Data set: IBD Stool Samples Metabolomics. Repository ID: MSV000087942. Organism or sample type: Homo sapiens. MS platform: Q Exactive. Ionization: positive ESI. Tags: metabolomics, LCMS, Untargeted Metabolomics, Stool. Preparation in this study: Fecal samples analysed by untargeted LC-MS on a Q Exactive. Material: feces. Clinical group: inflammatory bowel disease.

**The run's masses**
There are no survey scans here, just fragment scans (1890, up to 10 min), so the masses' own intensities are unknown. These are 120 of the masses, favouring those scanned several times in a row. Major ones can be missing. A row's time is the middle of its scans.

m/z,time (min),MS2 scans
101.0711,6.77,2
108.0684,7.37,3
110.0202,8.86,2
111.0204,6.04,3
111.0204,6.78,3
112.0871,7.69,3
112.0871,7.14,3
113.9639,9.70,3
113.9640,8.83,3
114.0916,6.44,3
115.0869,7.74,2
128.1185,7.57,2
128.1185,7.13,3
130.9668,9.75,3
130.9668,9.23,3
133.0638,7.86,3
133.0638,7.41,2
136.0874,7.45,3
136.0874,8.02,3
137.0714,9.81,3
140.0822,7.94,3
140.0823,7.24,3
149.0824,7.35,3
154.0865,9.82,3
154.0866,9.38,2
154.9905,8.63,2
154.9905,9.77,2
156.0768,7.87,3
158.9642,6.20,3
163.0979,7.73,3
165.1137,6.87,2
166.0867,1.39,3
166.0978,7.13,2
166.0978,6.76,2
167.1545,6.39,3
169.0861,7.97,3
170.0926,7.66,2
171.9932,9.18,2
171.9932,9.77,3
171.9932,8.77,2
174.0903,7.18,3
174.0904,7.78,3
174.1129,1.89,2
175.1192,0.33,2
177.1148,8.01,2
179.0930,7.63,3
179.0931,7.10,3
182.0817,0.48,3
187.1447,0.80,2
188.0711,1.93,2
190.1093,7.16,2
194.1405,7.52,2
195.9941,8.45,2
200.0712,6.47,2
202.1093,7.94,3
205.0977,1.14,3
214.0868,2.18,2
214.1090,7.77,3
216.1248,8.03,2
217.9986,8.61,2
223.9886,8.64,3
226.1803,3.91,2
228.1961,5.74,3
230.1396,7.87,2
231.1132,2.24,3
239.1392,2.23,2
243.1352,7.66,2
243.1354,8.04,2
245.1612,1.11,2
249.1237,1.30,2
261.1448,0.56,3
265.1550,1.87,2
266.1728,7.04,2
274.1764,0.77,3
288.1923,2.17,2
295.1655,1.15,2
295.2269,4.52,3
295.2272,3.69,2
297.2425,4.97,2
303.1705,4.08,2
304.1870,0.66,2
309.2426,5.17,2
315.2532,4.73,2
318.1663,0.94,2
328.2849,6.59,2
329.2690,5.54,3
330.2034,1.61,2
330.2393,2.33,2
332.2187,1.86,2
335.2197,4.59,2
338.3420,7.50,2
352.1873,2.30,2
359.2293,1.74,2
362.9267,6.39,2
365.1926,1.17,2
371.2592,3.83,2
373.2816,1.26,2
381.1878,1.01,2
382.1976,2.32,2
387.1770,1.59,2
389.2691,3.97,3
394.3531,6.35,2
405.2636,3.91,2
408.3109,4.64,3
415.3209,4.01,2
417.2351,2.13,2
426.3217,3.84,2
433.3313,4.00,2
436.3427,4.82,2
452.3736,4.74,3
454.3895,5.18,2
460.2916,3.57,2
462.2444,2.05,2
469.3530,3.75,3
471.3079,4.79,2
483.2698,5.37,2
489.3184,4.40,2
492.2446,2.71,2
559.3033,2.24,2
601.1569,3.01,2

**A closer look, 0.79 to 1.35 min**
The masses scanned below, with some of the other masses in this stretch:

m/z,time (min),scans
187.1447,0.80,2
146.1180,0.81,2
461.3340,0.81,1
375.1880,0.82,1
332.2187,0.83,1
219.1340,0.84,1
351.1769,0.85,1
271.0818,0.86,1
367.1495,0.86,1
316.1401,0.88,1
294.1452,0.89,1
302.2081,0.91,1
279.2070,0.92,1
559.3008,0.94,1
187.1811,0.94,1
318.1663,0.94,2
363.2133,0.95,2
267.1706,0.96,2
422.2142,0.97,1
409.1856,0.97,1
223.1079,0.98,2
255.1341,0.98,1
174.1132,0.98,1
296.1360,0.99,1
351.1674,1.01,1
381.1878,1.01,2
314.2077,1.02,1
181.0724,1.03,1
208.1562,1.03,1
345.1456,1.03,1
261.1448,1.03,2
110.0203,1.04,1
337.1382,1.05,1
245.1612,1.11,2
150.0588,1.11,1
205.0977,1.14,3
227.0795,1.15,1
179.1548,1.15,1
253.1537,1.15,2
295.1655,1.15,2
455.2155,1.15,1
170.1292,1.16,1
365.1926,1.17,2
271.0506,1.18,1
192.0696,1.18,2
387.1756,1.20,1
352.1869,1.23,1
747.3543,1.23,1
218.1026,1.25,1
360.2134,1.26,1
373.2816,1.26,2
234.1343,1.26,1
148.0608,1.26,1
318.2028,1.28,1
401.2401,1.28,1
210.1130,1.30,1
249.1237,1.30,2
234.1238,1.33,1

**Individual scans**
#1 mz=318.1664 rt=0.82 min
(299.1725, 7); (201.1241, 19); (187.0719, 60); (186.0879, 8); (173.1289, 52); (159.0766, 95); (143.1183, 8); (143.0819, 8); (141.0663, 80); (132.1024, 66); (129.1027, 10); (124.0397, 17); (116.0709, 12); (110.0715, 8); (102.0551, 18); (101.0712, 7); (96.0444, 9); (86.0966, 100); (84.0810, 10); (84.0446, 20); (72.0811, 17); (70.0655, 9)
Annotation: C13H24N3O6+; most likely C13H23N3O6 as [M+H]+. No structure assigned. Estimated probability 0.99.
Peak formulas, by exact mass: 201.1241: C9H17N2O3+; 187.0719: C7H11N2O4+; 186.0879: C7H12N3O3+; 173.1289: C8H17N2O2+; 159.0766: C6H11N2O3+; 143.1183: C7H15N2O+; 143.0819: C6H11N2O2+; 141.0663: C6H9N2O2+; 132.1024: C6H14NO2+; 129.1027: C6H13N2O+; 124.0397: C6H6NO2+; 116.0709: C5H10NO2+; 110.0715: C5H8N3+; 102.0551: C4H8NO2+; 101.0712: C4H9N2O+; 96.0444: C5H6NO+; 86.0966: C5H12N+; 84.0810: C5H10N+; 84.0446: C4H6NO+; 72.0811: C4H10N+; 70.0655: C4H8N+

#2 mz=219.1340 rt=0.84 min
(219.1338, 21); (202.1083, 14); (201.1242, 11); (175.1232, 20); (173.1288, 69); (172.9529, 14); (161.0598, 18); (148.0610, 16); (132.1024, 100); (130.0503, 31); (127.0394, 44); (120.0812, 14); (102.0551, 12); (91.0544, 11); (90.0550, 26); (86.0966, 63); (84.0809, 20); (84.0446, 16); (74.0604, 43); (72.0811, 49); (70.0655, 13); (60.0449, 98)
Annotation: C9H19N2O4+; most likely C9H18N2O4 as [M+H]+. No structure assigned. Estimated probability 0.96. Likely class: Carboxylic acids and derivatives.
Peak formulas, by exact mass: 219.1338: precursor; 202.1083: C9H16NO4+ (NH3 lost); 201.1242: C9H17N2O3+ (H2O lost); 173.1288: C8H17N2O2+ (CH2O2 lost); 148.0610: C5H10NO4+ (C4H9N lost); 132.1024: C6H14NO2+ (C3H5NO2 lost); 130.0503: C5H8NO3+ (C4H11NO lost); 127.0394: C6H7O3+; 120.0812: C8H10N+; 102.0551: C4H8NO2+; 91.0544: C7H7+; 90.0550: C3H8NO2+; 86.0966: C5H12N+; 84.0809: C5H10N+; 84.0446: C4H6NO+; 74.0604: C3H8NO+; 72.0811: C4H10N+; 70.0655: C4H8N+; 60.0449: C2H6NO+

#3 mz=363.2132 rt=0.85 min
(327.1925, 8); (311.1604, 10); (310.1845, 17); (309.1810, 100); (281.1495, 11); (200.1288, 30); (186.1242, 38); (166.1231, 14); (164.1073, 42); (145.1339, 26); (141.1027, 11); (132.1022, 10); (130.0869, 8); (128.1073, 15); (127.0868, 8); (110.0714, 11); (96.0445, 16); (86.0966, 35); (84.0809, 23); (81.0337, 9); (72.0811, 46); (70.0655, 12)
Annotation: C16H31N2O7+; most likely C16H30N2O7 as [M+H]+. No structure assigned. Estimated probability 0.93.
Peak formulas, by exact mass: 327.1925: C16H27N2O5+ (2 H2O lost); 311.1604: C15H23N2O5+; 309.1810: C16H25N2O4+ (3 H2O lost); 281.1495: C14H21N2O4+; 200.1288: C10H18NO3+; 166.1231: C10H16NO+; 164.1073: C10H14NO+; 145.1339: C7H17N2O+; 141.1027: C7H13N2O+; 132.1022: C6H14NO2+; 130.0869: C6H12NO2+; 128.1073: C7H14NO+; 127.0868: C6H11N2O+; 96.0445: C5H6NO+; 86.0966: C5H12N+; 84.0809: C5H10N+; 81.0337: C5H5O+; 72.0811: C4H10N+; 70.0655: C4H8N+

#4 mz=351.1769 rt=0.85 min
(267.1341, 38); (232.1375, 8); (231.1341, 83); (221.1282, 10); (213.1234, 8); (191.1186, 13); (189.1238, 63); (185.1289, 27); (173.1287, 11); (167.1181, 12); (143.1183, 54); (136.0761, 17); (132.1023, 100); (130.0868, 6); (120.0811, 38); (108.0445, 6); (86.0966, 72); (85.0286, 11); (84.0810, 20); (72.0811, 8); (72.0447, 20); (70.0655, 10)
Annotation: C14H27N2O8+; most likely C14H26N2O8 as [M+H]+. No structure assigned. Estimated probability 0.99. Likely class: Carboxylic acids and derivatives.
Peak formulas, by exact mass: 267.1341: C13H19N2O4+; 231.1341: C10H19N2O4+; 221.1282: C12H17N2O2+; 213.1234: C10H17N2O3+; 191.1186: C11H15N2O+; 189.1238: C8H17N2O3+; 185.1289: C9H17N2O2+; 173.1287: C8H17N2O2+; 167.1181: C9H15N2O+; 143.1183: C7H15N2O+; 136.0761: C8H10NO+; 132.1023: C6H14NO2+; 130.0868: C6H12NO2+; 120.0811: C8H10N+; 108.0445: C6H6NO+; 86.0966: C5H12N+; 85.0286: C4H5O2+; 84.0810: C5H10N+; 72.0811: C4H10N+; 72.0447: C3H6NO+; 70.0655: C4H8N+

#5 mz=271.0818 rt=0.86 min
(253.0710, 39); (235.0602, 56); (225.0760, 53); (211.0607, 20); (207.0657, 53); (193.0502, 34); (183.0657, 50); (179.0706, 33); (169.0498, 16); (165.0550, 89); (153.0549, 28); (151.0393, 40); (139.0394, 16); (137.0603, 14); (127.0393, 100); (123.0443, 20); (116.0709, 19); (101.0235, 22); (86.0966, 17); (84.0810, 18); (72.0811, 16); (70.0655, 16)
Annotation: Ion C12H15O7+; neutral C12H14O7, RDBE 6; structure open.
Peak formulas, by exact mass: 253.0710: C12H13O6+ (H2O lost); 235.0602: C12H11O5+ (2 H2O lost); 225.0760: C11H13O5+ (CH2O2 lost); 211.0607: C10H11O5+ (C2H4O2 lost); 207.0657: C11H11O4+ (CH2O2 + H2O lost); 193.0502: C10H9O4+ (C2H6O3 lost); 183.0657: C9H11O4+ (C3H4O3 lost); 179.0706: C10H11O3+ (C2H4O4 lost); 169.0498: C8H9O4+; 165.0550: C9H9O3+; 153.0549: C8H9O3+; 151.0393: C8H7O3+; 139.0394: C7H7O3+; 137.0603: C8H9O2+; 127.0393: C6H7O3+; 123.0443: C7H7O2+; 101.0235: C4H5O3+

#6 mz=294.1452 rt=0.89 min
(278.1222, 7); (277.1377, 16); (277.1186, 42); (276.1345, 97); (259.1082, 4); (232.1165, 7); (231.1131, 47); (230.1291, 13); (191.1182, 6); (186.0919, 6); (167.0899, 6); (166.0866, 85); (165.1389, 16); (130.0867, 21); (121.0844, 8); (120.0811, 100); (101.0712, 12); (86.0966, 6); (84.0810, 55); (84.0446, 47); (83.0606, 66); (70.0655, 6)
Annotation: Ion formula C14H20N3O4+; adduct and structure open. Estimated probability 1.00. Likely class: Carboxylic acids and derivatives.
Peak formulas, by exact mass: 277.1186: C14H17N2O4+ (NH3 lost); 276.1345: C14H18N3O3+ (H2O lost); 259.1082: C14H15N2O3+ (H2O + NH3 lost); 231.1131: C13H15N2O2+ (CH5NO2 lost); 230.1291: C13H16N3O+ (CH2O2 + H2O lost); 191.1182: C11H15N2O+; 186.0919: C12H12NO+; 166.0866: C9H12NO2+; 165.1389: C10H17N2+; 130.0867: C6H12NO2+; 120.0811: C8H10N+; 101.0712: C4H9N2O+; 86.0966: C5H12N+; 84.0810: C5H10N+; 84.0446: C4H6NO+; 83.0606: C4H7N2+; 70.0655: C4H8N+

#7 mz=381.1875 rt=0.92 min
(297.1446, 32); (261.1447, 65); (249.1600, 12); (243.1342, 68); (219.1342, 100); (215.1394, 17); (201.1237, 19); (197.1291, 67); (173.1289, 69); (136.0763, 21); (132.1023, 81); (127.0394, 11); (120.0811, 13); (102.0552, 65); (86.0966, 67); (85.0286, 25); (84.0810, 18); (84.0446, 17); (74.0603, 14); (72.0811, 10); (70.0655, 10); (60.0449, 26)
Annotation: C15H29N2O9+; most likely C15H28N2O9 as [M+H]+. No structure assigned. Estimated probability 0.99. Likely class: Carboxylic acids and derivatives.
Peak formulas, by exact mass: 297.1446: C14H21N2O5+; 261.1447: C11H21N2O5+; 249.1600: C14H21N2O2+; 243.1342: C11H19N2O4+; 219.1342: C9H19N2O4+; 215.1394: C10H19N2O3+; 201.1237: C9H17N2O3+; 197.1291: C10H17N2O2+; 173.1289: C8H17N2O2+; 136.0763: C8H10NO+; 132.1023: C6H14NO2+; 127.0394: C6H7O3+; 120.0811: C8H10N+; 102.0552: C4H8NO2+; 86.0966: C5H12N+; 85.0286: C4H5O2+; 84.0810: C5H10N+; 84.0446: C4H6NO+; 74.0603: C3H8NO+; 72.0811: C4H10N+; 70.0655: C4H8N+; 60.0449: C2H6NO+

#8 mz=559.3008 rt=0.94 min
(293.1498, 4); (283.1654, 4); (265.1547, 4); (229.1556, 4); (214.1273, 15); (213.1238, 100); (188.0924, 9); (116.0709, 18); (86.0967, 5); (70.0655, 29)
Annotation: Tentative formulas, best first: C30H43N2O8+, score 0.09. By mass alone: 116.0709 C5H10NO2+, 70.0655 C4H8N+.

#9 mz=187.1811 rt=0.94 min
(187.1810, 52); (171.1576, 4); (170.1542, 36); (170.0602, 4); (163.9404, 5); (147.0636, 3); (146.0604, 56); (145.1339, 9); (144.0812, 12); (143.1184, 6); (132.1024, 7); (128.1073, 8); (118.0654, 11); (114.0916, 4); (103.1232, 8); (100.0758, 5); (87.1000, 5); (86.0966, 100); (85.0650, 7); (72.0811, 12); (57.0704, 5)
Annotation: C10H23N2O+; most likely C10H22N2O as [M+H]+. No structure assigned. Estimated probability 0.97. Likely class: Carboximidic acids and derivatives.
Peak formulas, by exact mass: 187.1810: precursor; 170.1542: C10H20NO+ (NH3 lost); 145.1339: C7H17N2O+ (C3H6 lost); 143.1184: C7H15N2O+ (C3H8 lost); 128.1073: C7H14NO+ (C3H9N lost); 103.1232: C5H15N2+ (C5H8O lost); 100.0758: C5H10NO+ (C5H13N lost); 86.0966: C5H12N+; 85.0650: C5H9O+; 72.0811: C4H10N+; 57.0704: C4H9+
Structure candidates for C10H22N2O [M+H]+, most likely first: C5:0 Cadaverine, CCCCC(=O)NCCCCCN (in silico): 0.08; N-(5-aminopentyl)-3-methylbutanamide, CC(C)CC(=O)NCCCCCN (in silico): 0.04; not listed: 0.88

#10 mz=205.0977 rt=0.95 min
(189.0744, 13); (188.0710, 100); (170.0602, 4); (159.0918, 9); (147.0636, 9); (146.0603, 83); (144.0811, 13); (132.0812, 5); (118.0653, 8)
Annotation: Neutral formula C11H12N2O2 ([M+H]+); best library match Tryptophan, SMILES NC(Cc1c[nH]c2ccccc12)C(=O)O. The spectrum does not separate it from O=C(O)CNCc1c[nH]c2ccccc12.
Peak formulas, by exact mass: 188.0710: C11H10NO2+ (NH3 lost); 170.0602: C11H8NO+ (H2O + NH3 lost); 159.0918: C10H11N2+ (CH2O2 lost); 146.0603: C9H8NO+ (C2H5NO lost); 144.0811: C10H10N+ (CH3NO2 lost); 132.0812: C9H10N+ (C2H3NO2 lost); 118.0653: C8H8N+ (C3H5NO2 lost)

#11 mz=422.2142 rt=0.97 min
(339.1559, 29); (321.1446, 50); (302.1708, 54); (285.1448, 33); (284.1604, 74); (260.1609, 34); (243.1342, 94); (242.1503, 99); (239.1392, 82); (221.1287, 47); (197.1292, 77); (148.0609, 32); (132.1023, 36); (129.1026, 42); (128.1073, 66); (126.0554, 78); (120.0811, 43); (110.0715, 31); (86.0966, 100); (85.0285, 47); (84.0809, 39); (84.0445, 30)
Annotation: Ion formula C17H32N3O9+; adduct and structure open. Another ion of the same compound would help confirm this. Estimated probability 0.92.
Peak formulas, by exact mass: 339.1559: C16H23N2O6+; 321.1446: C16H21N2O5+; 302.1708: C13H24N3O5+; 285.1448: C13H21N2O5+; 284.1604: C13H22N3O4+; 260.1609: C11H22N3O4+; 243.1342: C11H19N2O4+; 242.1503: C11H20N3O3+; 239.1392: C12H19N2O3+; 221.1287: C12H17N2O2+; 197.1292: C10H17N2O2+; 148.0609: C5H10NO4+; 132.1023: C6H14NO2+; 129.1026: C6H13N2O+; 128.1073: C7H14NO+; 126.0554: C6H8NO2+; 120.0811: C8H10N+; 110.0715: C5H8N3+; 86.0966: C5H12N+; 85.0285: C4H5O2+; 84.0809: C5H10N+; 84.0445: C4H6NO+

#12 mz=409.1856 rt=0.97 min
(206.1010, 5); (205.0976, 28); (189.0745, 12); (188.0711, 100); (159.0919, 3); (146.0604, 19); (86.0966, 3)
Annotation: Ion formula C22H25N4O4+; adduct and structure open. Estimated probability 0.99.
Peak formulas, by exact mass: 205.0976: C11H13N2O2+; 188.0711: C11H10NO2+; 146.0604: C9H8NO+

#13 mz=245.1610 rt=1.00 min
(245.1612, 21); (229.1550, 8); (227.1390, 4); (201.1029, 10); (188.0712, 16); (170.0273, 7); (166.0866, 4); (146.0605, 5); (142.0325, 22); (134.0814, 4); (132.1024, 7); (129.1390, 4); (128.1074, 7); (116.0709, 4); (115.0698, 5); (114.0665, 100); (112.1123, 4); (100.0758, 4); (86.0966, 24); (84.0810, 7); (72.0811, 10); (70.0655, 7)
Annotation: C10H21N4O3+; most likely C10H20N4O3 as [M+H]+. No structure assigned. Estimated probability 0.95. Likely class: Carboxylic acids and derivatives.
Peak formulas, by exact mass: 245.1612: precursor; 134.0814: C5H12NO3+; 132.1024: C6H14NO2+; 128.1074: C7H14NO+; 114.0665: C4H8N3O+; 112.1123: C7H14N+; 86.0966: C5H12N+; 84.0810: C5H10N+; 72.0811: C4H10N+; 70.0655: C4H8N+
Structure candidates for C10H20N4O3 [M+H]+, most likely first: CCC(C)C(NC(=O)CN(C)C(=N)N)C(=O)O: 0.06; CC(C)CC(NC(=O)CN(C)C(=N)N)C(=O)O: 0.06; not listed: 0.88

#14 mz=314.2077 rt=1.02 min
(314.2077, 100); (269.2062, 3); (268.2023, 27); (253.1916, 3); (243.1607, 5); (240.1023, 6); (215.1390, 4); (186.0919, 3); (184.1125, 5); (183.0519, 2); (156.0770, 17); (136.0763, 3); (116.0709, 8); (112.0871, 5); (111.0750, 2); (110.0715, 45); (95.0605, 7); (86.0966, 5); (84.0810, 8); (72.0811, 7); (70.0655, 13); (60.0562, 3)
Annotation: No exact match. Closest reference: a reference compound, CCCCCCCCC(=O)NC(Cc1c[nH]cn1)C(=O)O ([M+H]+ 296.1969), shifted by +18.0106 (+H2O). Ion formula C15H28N3O4+. The formula is firmer than the structure.
Peak formulas, by exact mass: 314.2077: precursor; 268.2023: C14H26N3O2+ (CH2O2 lost); 253.1916: C14H25N2O2+ (CH3NO2 lost); 156.0770: C6H10N3O2+; 136.0763: C8H10NO+; 116.0709: C5H10NO2+; 112.0871: C5H10N3+; 110.0715: C5H8N3+; 95.0605: C5H7N2+; 86.0966: C5H12N+; 84.0810: C5H10N+; 72.0811: C4H10N+; 70.0655: C4H8N+

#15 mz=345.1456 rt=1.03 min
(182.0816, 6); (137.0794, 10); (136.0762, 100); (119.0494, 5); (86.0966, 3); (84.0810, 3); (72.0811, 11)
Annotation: Tentative: Tyr-Tyr (C18H20N2O5, [M+H]+), NC(Cc1ccc(O)cc1)C(O)=NC(Cc1ccc(O)cc1)C(=O)O, or a close isomer. Class: Carboxylic acids and derivatives.
Peak formulas, by exact mass: 182.0816: C9H12NO3+; 136.0762: C8H10NO+; 119.0494: C8H7O+

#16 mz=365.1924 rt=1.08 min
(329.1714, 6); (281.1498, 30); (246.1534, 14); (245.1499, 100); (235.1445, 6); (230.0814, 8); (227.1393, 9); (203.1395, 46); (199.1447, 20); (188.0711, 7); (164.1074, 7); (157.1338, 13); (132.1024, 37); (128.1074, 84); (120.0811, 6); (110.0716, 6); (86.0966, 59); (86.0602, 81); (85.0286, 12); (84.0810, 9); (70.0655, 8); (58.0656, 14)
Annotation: C15H29N2O8+; most likely C15H28N2O8 as [M+H]+. No structure assigned. Estimated probability 0.94. Likely class: Carboxylic acids and derivatives.
Peak formulas, by exact mass: 329.1714: C15H25N2O6+ (2 H2O lost); 281.1498: C14H21N2O4+; 245.1499: C11H21N2O4+; 235.1445: C13H19N2O2+; 227.1393: C11H19N2O3+; 203.1395: C9H19N2O3+; 199.1447: C10H19N2O2+; 188.0711: C11H10NO2+; 164.1074: C10H14NO+; 157.1338: C8H17N2O+; 132.1024: C6H14NO2+; 128.1074: C7H14NO+; 120.0811: C8H10N+; 86.0966: C5H12N+; 86.0602: C4H8NO+; 85.0286: C4H5O2+; 84.0810: C5H10N+; 70.0655: C4H8N+; 58.0656: C3H8N+

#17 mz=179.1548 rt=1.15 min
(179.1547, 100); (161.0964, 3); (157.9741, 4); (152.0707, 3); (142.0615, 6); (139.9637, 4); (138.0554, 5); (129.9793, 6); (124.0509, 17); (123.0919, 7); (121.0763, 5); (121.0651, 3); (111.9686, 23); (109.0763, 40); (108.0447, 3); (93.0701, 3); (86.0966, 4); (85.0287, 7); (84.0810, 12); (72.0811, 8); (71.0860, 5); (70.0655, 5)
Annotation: Precursor loses C4H8 to 123.0919. By mass alone: 123.0919 C7H11N2+, 121.0763 C7H9N2+, 109.0763 C6H9N2+, 93.0701 C7H9+, 86.0966 C5H12N+, 84.0810 C5H10N+, 72.0811 C4H10N+, 71.0860 C5H11+, 70.0655 C4H8N+.

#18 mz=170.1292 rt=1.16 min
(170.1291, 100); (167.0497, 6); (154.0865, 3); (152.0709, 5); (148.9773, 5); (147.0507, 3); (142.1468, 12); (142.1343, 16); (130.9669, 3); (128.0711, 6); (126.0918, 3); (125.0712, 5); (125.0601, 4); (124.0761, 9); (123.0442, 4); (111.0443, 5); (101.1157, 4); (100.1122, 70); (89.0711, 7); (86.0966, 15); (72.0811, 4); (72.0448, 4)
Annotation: Best ion formula, uncertain: C8H16N3O+. Estimated probability 0.50.
Peak formulas, by exact mass: 170.1291: precursor; 142.1343: C7H16N3+ (CO lost); 126.0918: C7H12NO+ (CH4N2 lost); 125.0712: C6H9N2O+ (C2H7N lost); 124.0761: C7H10NO+ (CH6N2 lost); 100.1122: C6H14N+ (C2H2N2O lost); 89.0711: C3H9N2O+ (C5H7N lost); 86.0966: C5H12N+ (C3H4N2O lost); 72.0811: C4H10N+ (C4H6N2O lost); 72.0448: C3H6NO+ (C5H10N2 lost)

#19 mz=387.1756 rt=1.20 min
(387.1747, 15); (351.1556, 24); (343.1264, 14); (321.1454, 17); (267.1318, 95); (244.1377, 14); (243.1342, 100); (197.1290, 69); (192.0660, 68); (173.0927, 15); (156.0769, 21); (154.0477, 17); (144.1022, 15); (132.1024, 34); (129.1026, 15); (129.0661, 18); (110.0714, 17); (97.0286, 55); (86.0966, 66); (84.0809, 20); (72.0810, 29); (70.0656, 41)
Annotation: Comes out with scan 16, and together they fit one molecule, C15H28N2O8, as [M+H]+ there and [M+Na]+ here. From this scan alone: Tentative formulas, best first: C17H27N2O8+, score 0.25. Precursor loses 2 H2O to 351.1556. By mass alone: 173.0927 C7H13N2O3+, 156.0769 C6H10N3O2+, 144.1022 C7H14NO2+, 132.1024 C6H14NO2+, 129.1026 C6H13N2O+, 129.0661 C5H9N2O2+, 110.0714 C5H8N3+, 97.0286 C5H5O2+, 86.0966 C5H12N+, 84.0809 C5H10N+, 72.0810 C4H10N+, 70.0656 C4H8N+.

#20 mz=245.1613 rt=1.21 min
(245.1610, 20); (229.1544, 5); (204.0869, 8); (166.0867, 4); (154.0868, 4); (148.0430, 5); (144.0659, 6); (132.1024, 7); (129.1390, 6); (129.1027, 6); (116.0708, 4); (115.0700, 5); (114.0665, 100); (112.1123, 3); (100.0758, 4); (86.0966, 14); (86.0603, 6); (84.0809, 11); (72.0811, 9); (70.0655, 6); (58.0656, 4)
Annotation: C10H21N4O3+; most likely C10H20N4O3 as [M+H]+. No structure assigned. Estimated probability 0.92. Likely class: Carboxylic acids and derivatives.
Peak formulas, by exact mass: 245.1610: precursor; 144.0659: C6H10NO3+; 132.1024: C6H14NO2+; 129.1390: C7H17N2+; 129.1027: C6H13N2O+; 114.0665: C4H8N3O+; 86.0966: C5H12N+; 86.0603: C4H8NO+; 84.0809: C5H10N+; 72.0811: C4H10N+; 70.0655: C4H8N+; 58.0656: C3H8N+

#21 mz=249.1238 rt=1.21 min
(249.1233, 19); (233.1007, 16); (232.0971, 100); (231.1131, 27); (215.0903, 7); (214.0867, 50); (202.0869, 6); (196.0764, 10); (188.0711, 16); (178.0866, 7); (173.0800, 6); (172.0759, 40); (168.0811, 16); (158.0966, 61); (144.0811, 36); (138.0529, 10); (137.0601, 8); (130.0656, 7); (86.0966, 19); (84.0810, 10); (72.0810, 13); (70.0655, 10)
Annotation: Ion formula C13H17N2O3+; adduct and structure open. Estimated probability 0.94.
Peak formulas, by exact mass: 249.1233: precursor; 232.0971: C13H14NO3+ (NH3 lost); 231.1131: C13H15N2O2+ (H2O lost); 214.0867: C13H12NO2+ (H2O + NH3 lost); 202.0869: C12H12NO2+ (CH5NO lost); 196.0764: C13H10NO+ (2 H2O + NH3 lost); 188.0711: C11H10NO2+ (C2H7NO lost); 178.0866: C10H12NO2+ (C3H5NO lost); 172.0759: C11H10NO+ (C2H7NO2 lost); 168.0811: C12H10N+; 158.0966: C11H12N+ (C2H5NO3 lost); 144.0811: C10H10N+; 137.0601: C8H9O2+; 130.0656: C9H8N+; 86.0966: C5H12N+; 84.0810: C5H10N+; 72.0810: C4H10N+; 70.0655: C4H8N+
Structure candidates for C13H16N2O3 [M+H]+, most likely first: 2-amino-3-[2-(2-hydroxyethyl)-1H-indol-3-yl]propanoic acid, NC(Cc1c(CCO)[nH]c2ccccc12)C(=O)O: 0.20; not listed: 0.80

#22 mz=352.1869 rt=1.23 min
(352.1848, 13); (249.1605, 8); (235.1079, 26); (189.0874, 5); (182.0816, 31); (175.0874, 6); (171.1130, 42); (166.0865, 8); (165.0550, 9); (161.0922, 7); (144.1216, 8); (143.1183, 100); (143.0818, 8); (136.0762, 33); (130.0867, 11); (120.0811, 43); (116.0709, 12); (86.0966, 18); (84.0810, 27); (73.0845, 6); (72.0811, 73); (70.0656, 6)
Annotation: C17H26N3O5+; most likely C17H25N3O5 as [M+H]+. No structure assigned. Estimated probability 0.97. Likely class: Polypeptides.
Peak formulas, by exact mass: 352.1848: precursor; 249.1605: C14H21N2O2+; 235.1079: C12H15N2O3+; 189.0874: C7H13N2O4+; 182.0816: C9H12NO3+; 175.0874: C10H11N2O+; 171.1130: C8H15N2O2+; 166.0865: C9H12NO2+; 165.0550: C9H9O3+; 161.0922: C6H13N2O3+; 143.1183: C7H15N2O+; 143.0818: C6H11N2O2+; 136.0762: C8H10NO+; 130.0867: C6H12NO2+; 120.0811: C8H10N+; 116.0709: C5H10NO2+; 86.0966: C5H12N+; 84.0810: C5H10N+; 72.0811: C4H10N+; 70.0656: C4H8N+
Structure candidates for C17H25N3O5 [M+H]+, most likely first: Ala-Val-Tyr, CC(N)C(=O)NC(C(=O)NC(Cc1ccc(O)cc1)C(=O)O)C(C)C: 0.51; Val-Ala-Tyr, CC(NC(=O)C(N)C(C)C)C(=O)NC(Cc1ccc(O)cc1)C(=O)O: 0.10; Gly-Leu-Tyr, CC(C)CC(NC(=O)CN)C(=O)NC(Cc1ccc(O)cc1)C(=O)O: 0.08; not listed: 0.31

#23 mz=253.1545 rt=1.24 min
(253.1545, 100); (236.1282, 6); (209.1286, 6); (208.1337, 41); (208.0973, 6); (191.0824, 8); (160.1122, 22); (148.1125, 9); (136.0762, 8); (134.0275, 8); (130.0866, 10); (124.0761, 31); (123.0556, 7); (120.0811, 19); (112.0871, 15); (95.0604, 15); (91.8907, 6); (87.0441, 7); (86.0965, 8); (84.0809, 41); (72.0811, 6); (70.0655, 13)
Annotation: Best formula C13H20N2O3 as [M+H]+; not identified further.
Peak formulas, by exact mass: 253.1545: precursor; 236.1282: C13H18NO3+ (NH3 lost); 209.1286: C11H17N2O2+ (C2H4O lost); 208.1337: C12H18NO2+ (CH3NO lost); 208.0973: C11H14NO3+ (C2H7N lost); 191.0824: C10H11N2O2+; 160.1122: C11H14N+ (C2H7NO3 lost); 148.1125: C10H14N+; 136.0762: C8H10NO+; 130.0866: C6H12NO2+; 124.0761: C7H10NO+; 123.0556: C6H7N2O+; 120.0811: C8H10N+; 95.0604: C5H7N2+; 87.0441: C4H7O2+; 86.0965: C5H12N+; 84.0809: C5H10N+; 72.0811: C4H10N+; 70.0655: C4H8N+

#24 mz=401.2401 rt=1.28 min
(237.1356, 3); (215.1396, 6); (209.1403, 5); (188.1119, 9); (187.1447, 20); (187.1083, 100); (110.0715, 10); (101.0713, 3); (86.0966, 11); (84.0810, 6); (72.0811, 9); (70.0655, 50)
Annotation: C18H33N4O6+; most likely C18H32N4O6 as [M+H]+. No structure assigned. Estimated probability 0.98. Likely class: Polypeptides.
Peak formulas, by exact mass: 215.1396: C10H19N2O3+; 209.1403: C10H17N4O+; 187.1447: C9H19N2O2+; 187.1083: C8H15N2O3+; 110.0715: C5H8N3+; 86.0966: C5H12N+; 84.0810: C5H10N+; 72.0811: C4H10N+; 70.0655: C4H8N+
Structure candidates for C18H32N4O6 [M+H]+, most likely first: CCC(C)C(NC(=O)C(N)C(C)O)C(=O)N1CCCC1C(=O)NC(C)C(=O)O (in silico): 0.08; CC(C)CC(NC(=O)C(N)C(C)O)C(=O)N1CCCC1C(=O)NC(C)C(=O)O (in silico): 0.06; not listed: 0.86

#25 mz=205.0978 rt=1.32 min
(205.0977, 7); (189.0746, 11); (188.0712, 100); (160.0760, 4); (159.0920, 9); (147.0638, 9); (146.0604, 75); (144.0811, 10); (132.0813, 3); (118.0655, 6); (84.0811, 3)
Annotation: Formula C11H12N2O2, ion [M+H]+. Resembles Tryptophan (NC(Cc1c[nH]c2ccccc12)C(=O)O) but not peak for peak; possibly an isomer. The isomer O=C(O)CNCc1c[nH]c2ccccc12 fits about as well.
Peak formulas, by exact mass: 205.0977: precursor; 188.0712: C11H10NO2+ (NH3 lost); 160.0760: C10H10NO+ (CH3NO lost); 159.0920: C10H11N2+ (CH2O2 lost); 146.0604: C9H8NO+ (C2H5NO lost); 144.0811: C10H10N+ (CH3NO2 lost); 132.0813: C9H10N+ (C2H3NO2 lost); 118.0655: C8H8N+ (C3H5NO2 lost)

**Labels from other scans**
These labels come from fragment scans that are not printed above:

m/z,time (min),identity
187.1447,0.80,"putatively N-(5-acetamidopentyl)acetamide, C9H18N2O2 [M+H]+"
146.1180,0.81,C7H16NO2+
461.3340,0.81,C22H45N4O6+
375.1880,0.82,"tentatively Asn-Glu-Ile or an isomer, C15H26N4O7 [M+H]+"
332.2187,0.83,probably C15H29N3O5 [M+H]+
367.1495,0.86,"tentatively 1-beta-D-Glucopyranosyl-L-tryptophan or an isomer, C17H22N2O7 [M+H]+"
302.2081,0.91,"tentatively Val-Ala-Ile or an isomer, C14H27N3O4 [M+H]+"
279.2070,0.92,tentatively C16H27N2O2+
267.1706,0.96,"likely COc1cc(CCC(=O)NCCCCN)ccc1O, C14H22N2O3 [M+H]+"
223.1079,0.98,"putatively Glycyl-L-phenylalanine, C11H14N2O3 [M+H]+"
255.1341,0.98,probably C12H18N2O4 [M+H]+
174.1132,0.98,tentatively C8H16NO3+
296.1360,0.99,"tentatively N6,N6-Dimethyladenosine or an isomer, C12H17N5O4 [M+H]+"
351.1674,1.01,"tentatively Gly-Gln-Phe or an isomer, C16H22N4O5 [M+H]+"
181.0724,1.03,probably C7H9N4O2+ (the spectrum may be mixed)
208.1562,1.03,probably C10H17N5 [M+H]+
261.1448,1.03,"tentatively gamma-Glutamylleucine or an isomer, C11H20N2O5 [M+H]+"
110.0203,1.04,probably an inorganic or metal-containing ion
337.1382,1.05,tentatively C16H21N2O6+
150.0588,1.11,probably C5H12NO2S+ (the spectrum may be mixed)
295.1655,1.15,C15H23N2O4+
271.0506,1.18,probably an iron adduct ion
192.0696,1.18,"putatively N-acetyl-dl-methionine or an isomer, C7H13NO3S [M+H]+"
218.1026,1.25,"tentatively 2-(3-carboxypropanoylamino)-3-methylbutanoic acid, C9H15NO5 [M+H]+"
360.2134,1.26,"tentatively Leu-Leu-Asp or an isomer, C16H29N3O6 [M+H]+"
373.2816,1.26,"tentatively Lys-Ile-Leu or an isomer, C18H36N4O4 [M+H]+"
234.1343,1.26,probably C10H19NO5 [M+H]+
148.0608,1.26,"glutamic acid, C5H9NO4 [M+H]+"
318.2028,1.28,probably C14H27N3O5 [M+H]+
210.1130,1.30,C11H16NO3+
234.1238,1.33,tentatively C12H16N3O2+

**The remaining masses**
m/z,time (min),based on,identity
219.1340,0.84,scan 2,probably C9H18N2O4 [M+H]+
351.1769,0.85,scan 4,probably C14H26N2O8 [M+H]+
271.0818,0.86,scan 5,C12H15O7+
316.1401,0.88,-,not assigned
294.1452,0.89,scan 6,C14H20N3O4+
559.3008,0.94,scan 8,not assigned
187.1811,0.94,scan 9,probably C10H22N2O [M+H]+
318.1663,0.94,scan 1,probably C13H23N3O6 [M+H]+
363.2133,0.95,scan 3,probably C16H30N2O7 [M+H]+
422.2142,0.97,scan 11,probably C17H32N3O9+
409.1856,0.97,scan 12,C22H25N4O4+
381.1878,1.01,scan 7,probably C15H28N2O9 [M+H]+
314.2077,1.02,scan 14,C15H28N3O4+
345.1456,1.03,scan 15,"tentatively Tyr-Tyr or an isomer, C18H20N2O5 [M+H]+"
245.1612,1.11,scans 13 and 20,probably C10H20N4O3 [M+H]+
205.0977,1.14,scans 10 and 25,"putatively Tryptophan or an isomer, C11H12N2O2 [M+H]+"
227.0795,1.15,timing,probably [M+Na]+ of the molecule that gives 205.0977 (putatively Tryptophan or an isomer)
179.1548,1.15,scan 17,not assigned
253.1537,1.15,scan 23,probably C13H20N2O3 [M+H]+
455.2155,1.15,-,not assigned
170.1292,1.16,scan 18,tentatively C8H16N3O+
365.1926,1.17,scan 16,probably C15H28N2O8 [M+H]+
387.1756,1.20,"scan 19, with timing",probably [M+Na]+ of the molecule that gives 365.1926 (C15H28N2O8)
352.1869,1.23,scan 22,probably C17H25N3O5 [M+H]+
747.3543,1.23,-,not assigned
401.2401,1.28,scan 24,probably C18H32N4O6 [M+H]+
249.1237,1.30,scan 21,C13H17N2O3+

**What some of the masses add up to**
- At 1.14 min, 2 masses probably come from one molecule, putatively Tryptophan or an isomer (C11H12N2O2): 205.0977 [M+H]+ and 227.0795 [M+Na]+.
- At 1.17 min, 2 masses probably come from one molecule, C15H28N2O8: 365.1926 [M+H]+ and 387.1756 [M+Na]+.